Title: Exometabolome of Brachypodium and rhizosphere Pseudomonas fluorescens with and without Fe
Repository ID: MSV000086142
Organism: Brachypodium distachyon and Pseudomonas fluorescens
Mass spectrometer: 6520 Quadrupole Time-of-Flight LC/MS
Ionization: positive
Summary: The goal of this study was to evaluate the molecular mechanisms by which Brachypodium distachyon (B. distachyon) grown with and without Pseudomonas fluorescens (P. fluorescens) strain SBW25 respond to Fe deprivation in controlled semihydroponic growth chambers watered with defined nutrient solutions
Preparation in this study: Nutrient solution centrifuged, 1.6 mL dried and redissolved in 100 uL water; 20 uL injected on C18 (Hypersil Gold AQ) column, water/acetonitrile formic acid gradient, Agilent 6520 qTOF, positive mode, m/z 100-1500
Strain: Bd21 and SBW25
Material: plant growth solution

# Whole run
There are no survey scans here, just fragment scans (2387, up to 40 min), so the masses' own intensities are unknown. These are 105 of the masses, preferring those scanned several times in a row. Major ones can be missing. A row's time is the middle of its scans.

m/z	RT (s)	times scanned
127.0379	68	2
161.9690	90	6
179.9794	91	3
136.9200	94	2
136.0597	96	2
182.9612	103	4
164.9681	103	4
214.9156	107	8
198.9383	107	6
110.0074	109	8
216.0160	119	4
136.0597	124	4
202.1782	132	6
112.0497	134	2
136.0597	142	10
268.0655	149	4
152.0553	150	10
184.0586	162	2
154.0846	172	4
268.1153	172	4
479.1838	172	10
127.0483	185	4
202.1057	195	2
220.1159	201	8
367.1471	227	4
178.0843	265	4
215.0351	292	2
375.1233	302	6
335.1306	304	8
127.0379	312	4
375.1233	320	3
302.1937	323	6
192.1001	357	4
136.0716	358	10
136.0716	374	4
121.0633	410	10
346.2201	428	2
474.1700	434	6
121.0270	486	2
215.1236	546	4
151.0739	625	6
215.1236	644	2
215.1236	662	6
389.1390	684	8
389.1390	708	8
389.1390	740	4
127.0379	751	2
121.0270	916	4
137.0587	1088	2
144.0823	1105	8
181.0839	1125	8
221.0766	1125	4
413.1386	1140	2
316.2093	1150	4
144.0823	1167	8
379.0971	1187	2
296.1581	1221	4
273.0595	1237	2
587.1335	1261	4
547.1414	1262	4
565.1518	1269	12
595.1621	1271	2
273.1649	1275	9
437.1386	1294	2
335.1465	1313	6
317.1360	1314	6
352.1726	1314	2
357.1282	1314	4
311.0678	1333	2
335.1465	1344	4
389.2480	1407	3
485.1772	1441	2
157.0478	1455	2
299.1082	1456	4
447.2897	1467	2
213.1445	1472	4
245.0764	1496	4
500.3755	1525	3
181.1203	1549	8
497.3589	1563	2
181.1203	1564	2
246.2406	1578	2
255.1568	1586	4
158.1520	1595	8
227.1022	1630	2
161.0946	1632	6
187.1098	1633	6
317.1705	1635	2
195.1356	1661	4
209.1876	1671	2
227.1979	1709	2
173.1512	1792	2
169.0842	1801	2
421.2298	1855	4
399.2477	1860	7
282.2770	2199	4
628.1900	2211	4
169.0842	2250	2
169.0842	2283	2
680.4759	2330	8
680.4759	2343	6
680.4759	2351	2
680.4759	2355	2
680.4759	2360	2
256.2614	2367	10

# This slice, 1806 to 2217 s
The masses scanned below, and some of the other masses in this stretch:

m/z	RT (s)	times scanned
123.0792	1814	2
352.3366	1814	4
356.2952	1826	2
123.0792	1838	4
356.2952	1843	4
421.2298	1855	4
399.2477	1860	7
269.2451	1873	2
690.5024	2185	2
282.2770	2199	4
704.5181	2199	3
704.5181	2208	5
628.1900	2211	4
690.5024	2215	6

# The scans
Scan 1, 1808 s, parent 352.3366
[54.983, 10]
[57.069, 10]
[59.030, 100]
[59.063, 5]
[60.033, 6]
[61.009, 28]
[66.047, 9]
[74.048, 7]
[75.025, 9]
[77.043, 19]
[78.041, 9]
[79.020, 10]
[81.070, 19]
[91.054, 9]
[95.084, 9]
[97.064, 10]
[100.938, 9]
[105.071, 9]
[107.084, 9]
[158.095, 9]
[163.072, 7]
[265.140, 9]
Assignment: By mass alone: 107.084 C8H11+, 95.084 C7H11+, 91.054 C7H7+, 81.070 C6H9+, 57.069 C4H9+. Formula: undetermined. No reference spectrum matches.

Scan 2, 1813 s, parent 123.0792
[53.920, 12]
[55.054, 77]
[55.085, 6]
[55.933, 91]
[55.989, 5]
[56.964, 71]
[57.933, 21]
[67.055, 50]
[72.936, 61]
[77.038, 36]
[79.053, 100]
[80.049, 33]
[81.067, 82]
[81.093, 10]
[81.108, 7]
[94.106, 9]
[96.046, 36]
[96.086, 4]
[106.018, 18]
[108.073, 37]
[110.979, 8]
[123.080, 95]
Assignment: The ion is C8H11O+. Much of the strong signal is not assigned to this ion.

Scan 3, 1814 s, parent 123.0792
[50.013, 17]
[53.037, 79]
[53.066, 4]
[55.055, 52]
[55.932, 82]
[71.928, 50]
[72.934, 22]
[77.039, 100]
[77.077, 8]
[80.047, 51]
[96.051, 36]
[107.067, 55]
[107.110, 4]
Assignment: Likely formula C8H10O ([M+H]+, ion C8H11O+). Much of the strong signal is not assigned to this ion.

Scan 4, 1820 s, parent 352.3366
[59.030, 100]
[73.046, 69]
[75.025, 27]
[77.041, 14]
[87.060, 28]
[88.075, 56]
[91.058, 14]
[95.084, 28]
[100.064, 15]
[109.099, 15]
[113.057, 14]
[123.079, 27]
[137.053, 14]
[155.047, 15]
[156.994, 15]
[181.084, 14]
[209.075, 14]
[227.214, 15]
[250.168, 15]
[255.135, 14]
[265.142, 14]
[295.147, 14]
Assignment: By mass alone: 95.084 C7H11+, 88.075 C4H10NO+. Formula: undetermined. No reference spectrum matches.

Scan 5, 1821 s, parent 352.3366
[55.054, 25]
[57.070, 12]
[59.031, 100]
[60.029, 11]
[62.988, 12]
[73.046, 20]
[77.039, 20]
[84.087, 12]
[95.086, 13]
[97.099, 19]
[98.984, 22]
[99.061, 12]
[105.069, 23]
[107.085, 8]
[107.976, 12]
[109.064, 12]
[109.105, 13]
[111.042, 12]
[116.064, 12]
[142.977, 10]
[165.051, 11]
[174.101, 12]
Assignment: By mass alone: 109.064 C7H9O+, 107.085 C8H11+, 105.069 C8H9+, 95.086 C7H11+, 57.070 C4H9+, 55.054 C4H7+. Formula: undetermined. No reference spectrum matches.

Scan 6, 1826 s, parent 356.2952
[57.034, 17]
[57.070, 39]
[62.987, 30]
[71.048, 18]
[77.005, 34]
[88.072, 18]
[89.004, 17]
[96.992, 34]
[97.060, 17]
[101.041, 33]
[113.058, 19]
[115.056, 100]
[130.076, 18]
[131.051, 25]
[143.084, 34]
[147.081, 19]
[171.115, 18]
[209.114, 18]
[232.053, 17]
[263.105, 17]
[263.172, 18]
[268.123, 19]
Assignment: Tentative formulas, best first: C21H42NOS+ 0.51. Top candidate: [M+H]+ of C21H41NOS. Under C21H42NOS+: assigned product ions: 131.051 C6H11OS+, 115.056 C6H11S+, 101.041 C5H9S+, 89.004 C3H5OS+, 77.005 C2H5OS+, 71.048 C4H7O+, 57.070 C4H9+. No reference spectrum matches.

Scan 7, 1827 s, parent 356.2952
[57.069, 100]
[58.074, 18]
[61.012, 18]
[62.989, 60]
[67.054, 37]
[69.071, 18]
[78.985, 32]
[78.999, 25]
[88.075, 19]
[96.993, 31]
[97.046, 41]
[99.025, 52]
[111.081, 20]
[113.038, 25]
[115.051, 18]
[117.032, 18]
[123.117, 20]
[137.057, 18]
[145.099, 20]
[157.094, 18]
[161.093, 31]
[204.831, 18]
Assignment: By mass alone: 113.038 C9H5+, 88.075 C4H10NO+, 67.054 C5H7+, 57.069 C4H9+. Tentative formulas, best first: C21H42NOS+ 0.40. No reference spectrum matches.

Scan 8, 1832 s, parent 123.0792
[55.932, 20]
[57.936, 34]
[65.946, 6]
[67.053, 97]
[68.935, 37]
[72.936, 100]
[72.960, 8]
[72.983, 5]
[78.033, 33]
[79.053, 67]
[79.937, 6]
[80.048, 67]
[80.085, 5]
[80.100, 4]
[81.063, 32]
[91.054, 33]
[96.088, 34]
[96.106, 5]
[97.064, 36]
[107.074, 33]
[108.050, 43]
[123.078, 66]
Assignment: Best ion formula, uncertain: C8H11O+. Much of the strong signal is not assigned to this ion.

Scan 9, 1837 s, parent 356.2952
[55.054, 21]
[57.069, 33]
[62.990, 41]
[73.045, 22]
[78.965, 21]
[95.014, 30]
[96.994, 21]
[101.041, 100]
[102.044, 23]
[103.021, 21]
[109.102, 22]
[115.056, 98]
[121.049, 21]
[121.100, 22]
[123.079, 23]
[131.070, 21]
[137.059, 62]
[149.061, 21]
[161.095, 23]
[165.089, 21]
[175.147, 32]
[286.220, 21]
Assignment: By mass alone: 131.070 C6H11O3+, 121.100 C9H13+, 57.069 C4H9+, 55.054 C4H7+. Formula: undetermined. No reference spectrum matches.

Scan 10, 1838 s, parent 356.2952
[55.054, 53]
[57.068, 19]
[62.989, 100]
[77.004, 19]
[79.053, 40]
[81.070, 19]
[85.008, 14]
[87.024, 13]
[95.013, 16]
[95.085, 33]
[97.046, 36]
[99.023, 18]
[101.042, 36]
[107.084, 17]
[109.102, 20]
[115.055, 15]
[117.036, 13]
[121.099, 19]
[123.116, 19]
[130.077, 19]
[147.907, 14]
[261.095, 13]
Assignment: Best ion formula, uncertain: C21H42NOS+. Estimated probability 0.57.
Peaks: 55.054 C4H7+; 62.989 CH3OS+; 79.053 C6H7+; 81.070 C6H9+; 95.085 C7H11+; 101.042 C5H9S+; 107.084 C8H11+; 117.036 C5H9OS+; 121.099 C9H13+; 123.116 C9H15+

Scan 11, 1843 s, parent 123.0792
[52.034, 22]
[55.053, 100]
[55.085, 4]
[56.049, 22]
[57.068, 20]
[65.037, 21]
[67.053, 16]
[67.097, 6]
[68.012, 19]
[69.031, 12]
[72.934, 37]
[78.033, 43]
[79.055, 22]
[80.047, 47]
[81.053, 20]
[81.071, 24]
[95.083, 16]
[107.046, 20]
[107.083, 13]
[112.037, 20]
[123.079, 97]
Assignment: The ion is C8H11O+. Much of the strong signal is not assigned to this ion.

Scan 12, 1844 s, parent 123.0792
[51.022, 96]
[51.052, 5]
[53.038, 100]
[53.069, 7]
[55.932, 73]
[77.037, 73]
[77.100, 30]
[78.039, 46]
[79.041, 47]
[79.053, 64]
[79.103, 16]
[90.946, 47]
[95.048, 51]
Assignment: Likely formula C8H10O ([M+H]+, ion C8H11O+). Estimated probability 0.84.
Ranked candidates for C8H10O [M+H]+: 2-Ethylphenol, CCc1ccccc1O 0.12; Ethyl phenyl ether, CCOc1ccccc1 0.08; none of these 0.80
Peaks: 51.022 C4H3+ loss of C4H8O; 53.038 C4H5+ loss of C4H6O; 77.037 C6H5+ loss of C2H6O; 79.053 C6H7+ loss of C2H4O; 95.048 C6H7O+ loss of C2H4

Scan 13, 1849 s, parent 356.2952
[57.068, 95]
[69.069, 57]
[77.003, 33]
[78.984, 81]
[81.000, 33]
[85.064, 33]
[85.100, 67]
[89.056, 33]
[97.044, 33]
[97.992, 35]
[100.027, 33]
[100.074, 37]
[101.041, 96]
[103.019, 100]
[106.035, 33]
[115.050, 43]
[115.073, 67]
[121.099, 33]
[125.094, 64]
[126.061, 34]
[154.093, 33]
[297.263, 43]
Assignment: By mass alone: 85.100 C6H13+, 85.064 C5H9O+, 69.069 C5H9+. Formula: undetermined. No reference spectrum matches.

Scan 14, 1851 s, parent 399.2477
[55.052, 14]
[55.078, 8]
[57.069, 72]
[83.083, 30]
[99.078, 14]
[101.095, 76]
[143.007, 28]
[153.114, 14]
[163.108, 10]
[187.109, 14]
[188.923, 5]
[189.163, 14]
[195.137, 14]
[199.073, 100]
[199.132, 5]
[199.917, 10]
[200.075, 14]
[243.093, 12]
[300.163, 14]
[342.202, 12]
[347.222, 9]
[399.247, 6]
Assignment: Tentatively Tri(butoxyethyl)phosphate, CCCCOCCOP(=O)(OCCOCCCC)OCCOCCCC (C18H39O7P, [M+H]+).

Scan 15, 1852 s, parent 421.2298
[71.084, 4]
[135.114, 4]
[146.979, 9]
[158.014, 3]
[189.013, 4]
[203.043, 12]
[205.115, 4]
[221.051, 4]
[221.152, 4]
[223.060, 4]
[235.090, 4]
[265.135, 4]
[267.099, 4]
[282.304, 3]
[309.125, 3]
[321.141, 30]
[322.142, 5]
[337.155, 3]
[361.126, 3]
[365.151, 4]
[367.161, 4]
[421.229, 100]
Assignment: Tentatively Tri(butoxyethyl)phosphate, CCCCOCCOP(=O)(OCCOCCCC)OCCOCCCC (C18H39O7P, [M+Na]+). Estimated probability 0.62. Class: Organic phosphoric acids and derivatives.
Ranked candidates for C18H39O7P [M+Na]+: Tri(butoxyethyl)phosphate, CCCCOCCOP(=O)(OCCOCCCC)OCCOCCCC 0.69; none of these 0.31
Peaks: 71.084 C5H11+; 203.043 C6H13NaO4P+; 221.152 C14H21O2+; 267.099 C10H20O6P+; 321.141 C12H27NaO6P+; 421.229 precursor

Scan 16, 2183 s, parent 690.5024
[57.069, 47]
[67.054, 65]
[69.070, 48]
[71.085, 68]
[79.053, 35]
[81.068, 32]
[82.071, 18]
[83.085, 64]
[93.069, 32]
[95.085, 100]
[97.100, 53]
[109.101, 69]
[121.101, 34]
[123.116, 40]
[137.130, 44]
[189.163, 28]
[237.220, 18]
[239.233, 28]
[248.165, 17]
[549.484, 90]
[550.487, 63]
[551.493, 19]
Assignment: Level 3: PE 32:1 | C37H72NO8P | [M+H]+. Sum composition; the individual chains are not resolved.
Peaks: 57.069 C4H9+; 67.054 C5H7+; 69.070 C5H9+; 71.085 C5H11+; 79.053 C6H7+; 81.068 C6H9+; 83.085 C6H11+; 93.069 C7H9+; 95.085 C7H11+; 97.100 C7H13+; 109.101 C8H13+; 121.101 C9H13+; 123.116 C9H15+; 189.163 C14H21+; 237.220 C16H29O+; 549.484 C35H65O4+

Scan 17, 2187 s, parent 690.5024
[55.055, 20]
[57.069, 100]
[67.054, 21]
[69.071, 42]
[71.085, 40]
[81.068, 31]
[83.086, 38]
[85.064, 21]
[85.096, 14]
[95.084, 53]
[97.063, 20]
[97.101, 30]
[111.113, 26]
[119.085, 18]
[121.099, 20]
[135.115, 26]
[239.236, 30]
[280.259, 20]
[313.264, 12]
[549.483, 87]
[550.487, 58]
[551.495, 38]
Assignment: Lipid: PE 32:1 (C37H72NO8P, [M+H]+).
Peaks: 57.069 C4H9+; 67.054 C5H7+; 71.085 C5H11+; 81.068 C6H9+; 85.064 C5H9O+; 95.084 C7H11+; 97.063 C6H9O+; 97.101 C7H13+; 119.085 C9H11+; 135.115 C10H15+; 239.236 C16H31O+; 280.259 C18H34NO+; 549.483 C35H65O4+

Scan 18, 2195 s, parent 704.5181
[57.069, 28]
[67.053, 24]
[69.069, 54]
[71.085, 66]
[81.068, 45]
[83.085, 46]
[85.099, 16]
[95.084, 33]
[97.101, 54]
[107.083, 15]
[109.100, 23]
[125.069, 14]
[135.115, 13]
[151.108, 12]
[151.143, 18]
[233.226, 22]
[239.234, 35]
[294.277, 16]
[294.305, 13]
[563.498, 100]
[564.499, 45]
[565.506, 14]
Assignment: phosphatidylethanolamine; PE 33:1; C38H74NO8P; [M+H]+. Only the total of carbons and double bonds is known.
Peaks: 57.069 C4H9+; 67.053 C5H7+; 69.069 C5H9+; 71.085 C5H11+; 83.085 C6H11+; 95.084 C7H11+; 97.101 C7H13+; 109.100 C8H13+; 135.115 C10H15+; 233.226 C17H29+; 239.234 C16H31O+; 294.277 C19H36NO+; 563.498 C36H67O4+

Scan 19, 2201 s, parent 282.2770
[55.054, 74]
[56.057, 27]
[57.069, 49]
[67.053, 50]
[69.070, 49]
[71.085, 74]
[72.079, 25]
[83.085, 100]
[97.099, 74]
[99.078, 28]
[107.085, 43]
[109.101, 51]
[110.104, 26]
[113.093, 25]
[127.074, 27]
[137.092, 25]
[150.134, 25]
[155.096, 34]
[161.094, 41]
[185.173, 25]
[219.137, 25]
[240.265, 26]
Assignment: The ion is C18H36NO+. Estimated probability 1.00.
Peaks: 55.054 C4H7+; 57.069 C4H9+; 67.053 C5H7+; 69.070 C5H9+; 71.085 C5H11+; 83.085 C6H11+; 97.099 C7H13+; 107.085 C8H11+; 109.101 C8H13+; 240.265 C16H34N+ loss of C2H2O

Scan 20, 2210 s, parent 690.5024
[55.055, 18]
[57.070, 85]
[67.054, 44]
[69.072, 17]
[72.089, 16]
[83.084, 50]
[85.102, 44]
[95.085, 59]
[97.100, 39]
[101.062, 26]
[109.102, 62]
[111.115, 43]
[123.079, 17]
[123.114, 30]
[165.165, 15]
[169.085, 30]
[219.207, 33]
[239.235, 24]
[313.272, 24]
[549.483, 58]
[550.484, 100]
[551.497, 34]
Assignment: PE 32:1, C37H72NO8P, [M+H]+; phosphatidylethanolamine by its class-specific fragments.
Peaks: 57.070 C4H9+; 67.054 C5H7+; 83.084 C6H11+; 95.085 C7H11+; 97.100 C7H13+; 111.115 C8H15+; 123.079 C8H11O+; 169.085 C9H13O3+; 239.235 C16H31O+; 313.272 C19H37O3+; 549.483 C35H65O4+; 551.497 C35H67O4+

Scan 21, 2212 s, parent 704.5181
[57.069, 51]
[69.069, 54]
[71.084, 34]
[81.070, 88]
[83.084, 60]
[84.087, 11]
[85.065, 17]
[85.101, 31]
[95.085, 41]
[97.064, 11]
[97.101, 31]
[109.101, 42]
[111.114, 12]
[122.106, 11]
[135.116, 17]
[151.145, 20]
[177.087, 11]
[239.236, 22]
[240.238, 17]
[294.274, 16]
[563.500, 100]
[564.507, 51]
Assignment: Lipid: PE 33:1 (C38H74NO8P, [M+H]+).
Peaks: 57.069 C4H9+; 69.069 C5H9+; 71.084 C5H11+; 81.070 C6H9+; 83.084 C6H11+; 85.065 C5H9O+; 85.101 C6H13+; 95.085 C7H11+; 97.064 C6H9O+; 97.101 C7H13+; 109.101 C8H13+; 135.116 C10H15+; 239.236 C16H31O+; 563.500 C36H67O4+; 564.507 C32H71NO4P+

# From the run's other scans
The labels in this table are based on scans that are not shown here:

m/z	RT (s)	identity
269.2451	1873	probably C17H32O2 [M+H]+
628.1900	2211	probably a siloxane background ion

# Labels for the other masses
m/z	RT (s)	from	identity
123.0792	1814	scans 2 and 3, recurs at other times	probably C8H10O [M+H]+ (the spectrum may be mixed) (perhaps background, or a peak's tail)
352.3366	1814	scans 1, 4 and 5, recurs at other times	unassigned (perhaps background, or a peak's tail)
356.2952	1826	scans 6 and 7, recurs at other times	unassigned (perhaps background, or a peak's tail)
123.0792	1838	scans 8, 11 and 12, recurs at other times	probably C8H10O [M+H]+ (perhaps background, or a peak's tail)
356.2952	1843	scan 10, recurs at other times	tentatively C21H42NOS+ (perhaps background, or a peak's tail)
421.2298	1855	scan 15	tentatively Tri(butoxyethyl)phosphate, C18H39O7P [M+Na]+, usually a lab contaminant
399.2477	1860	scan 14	tentatively Tri(butoxyethyl)phosphate, C18H39O7P [M+H]+, usually a lab contaminant
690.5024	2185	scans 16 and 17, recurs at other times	PE 32:1, C37H72NO8P [M+H]+ (perhaps background, or a peak's tail)
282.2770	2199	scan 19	C18H36NO+
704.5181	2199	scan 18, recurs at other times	PE 33:1, C38H74NO8P [M+H]+ (perhaps background, or a peak's tail)
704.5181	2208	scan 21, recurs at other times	PE 33:1, C38H74NO8P [M+H]+ (perhaps background, or a peak's tail)
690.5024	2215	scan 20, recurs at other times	PE 32:1, C37H72NO8P [M+H]+ (perhaps background, or a peak's tail)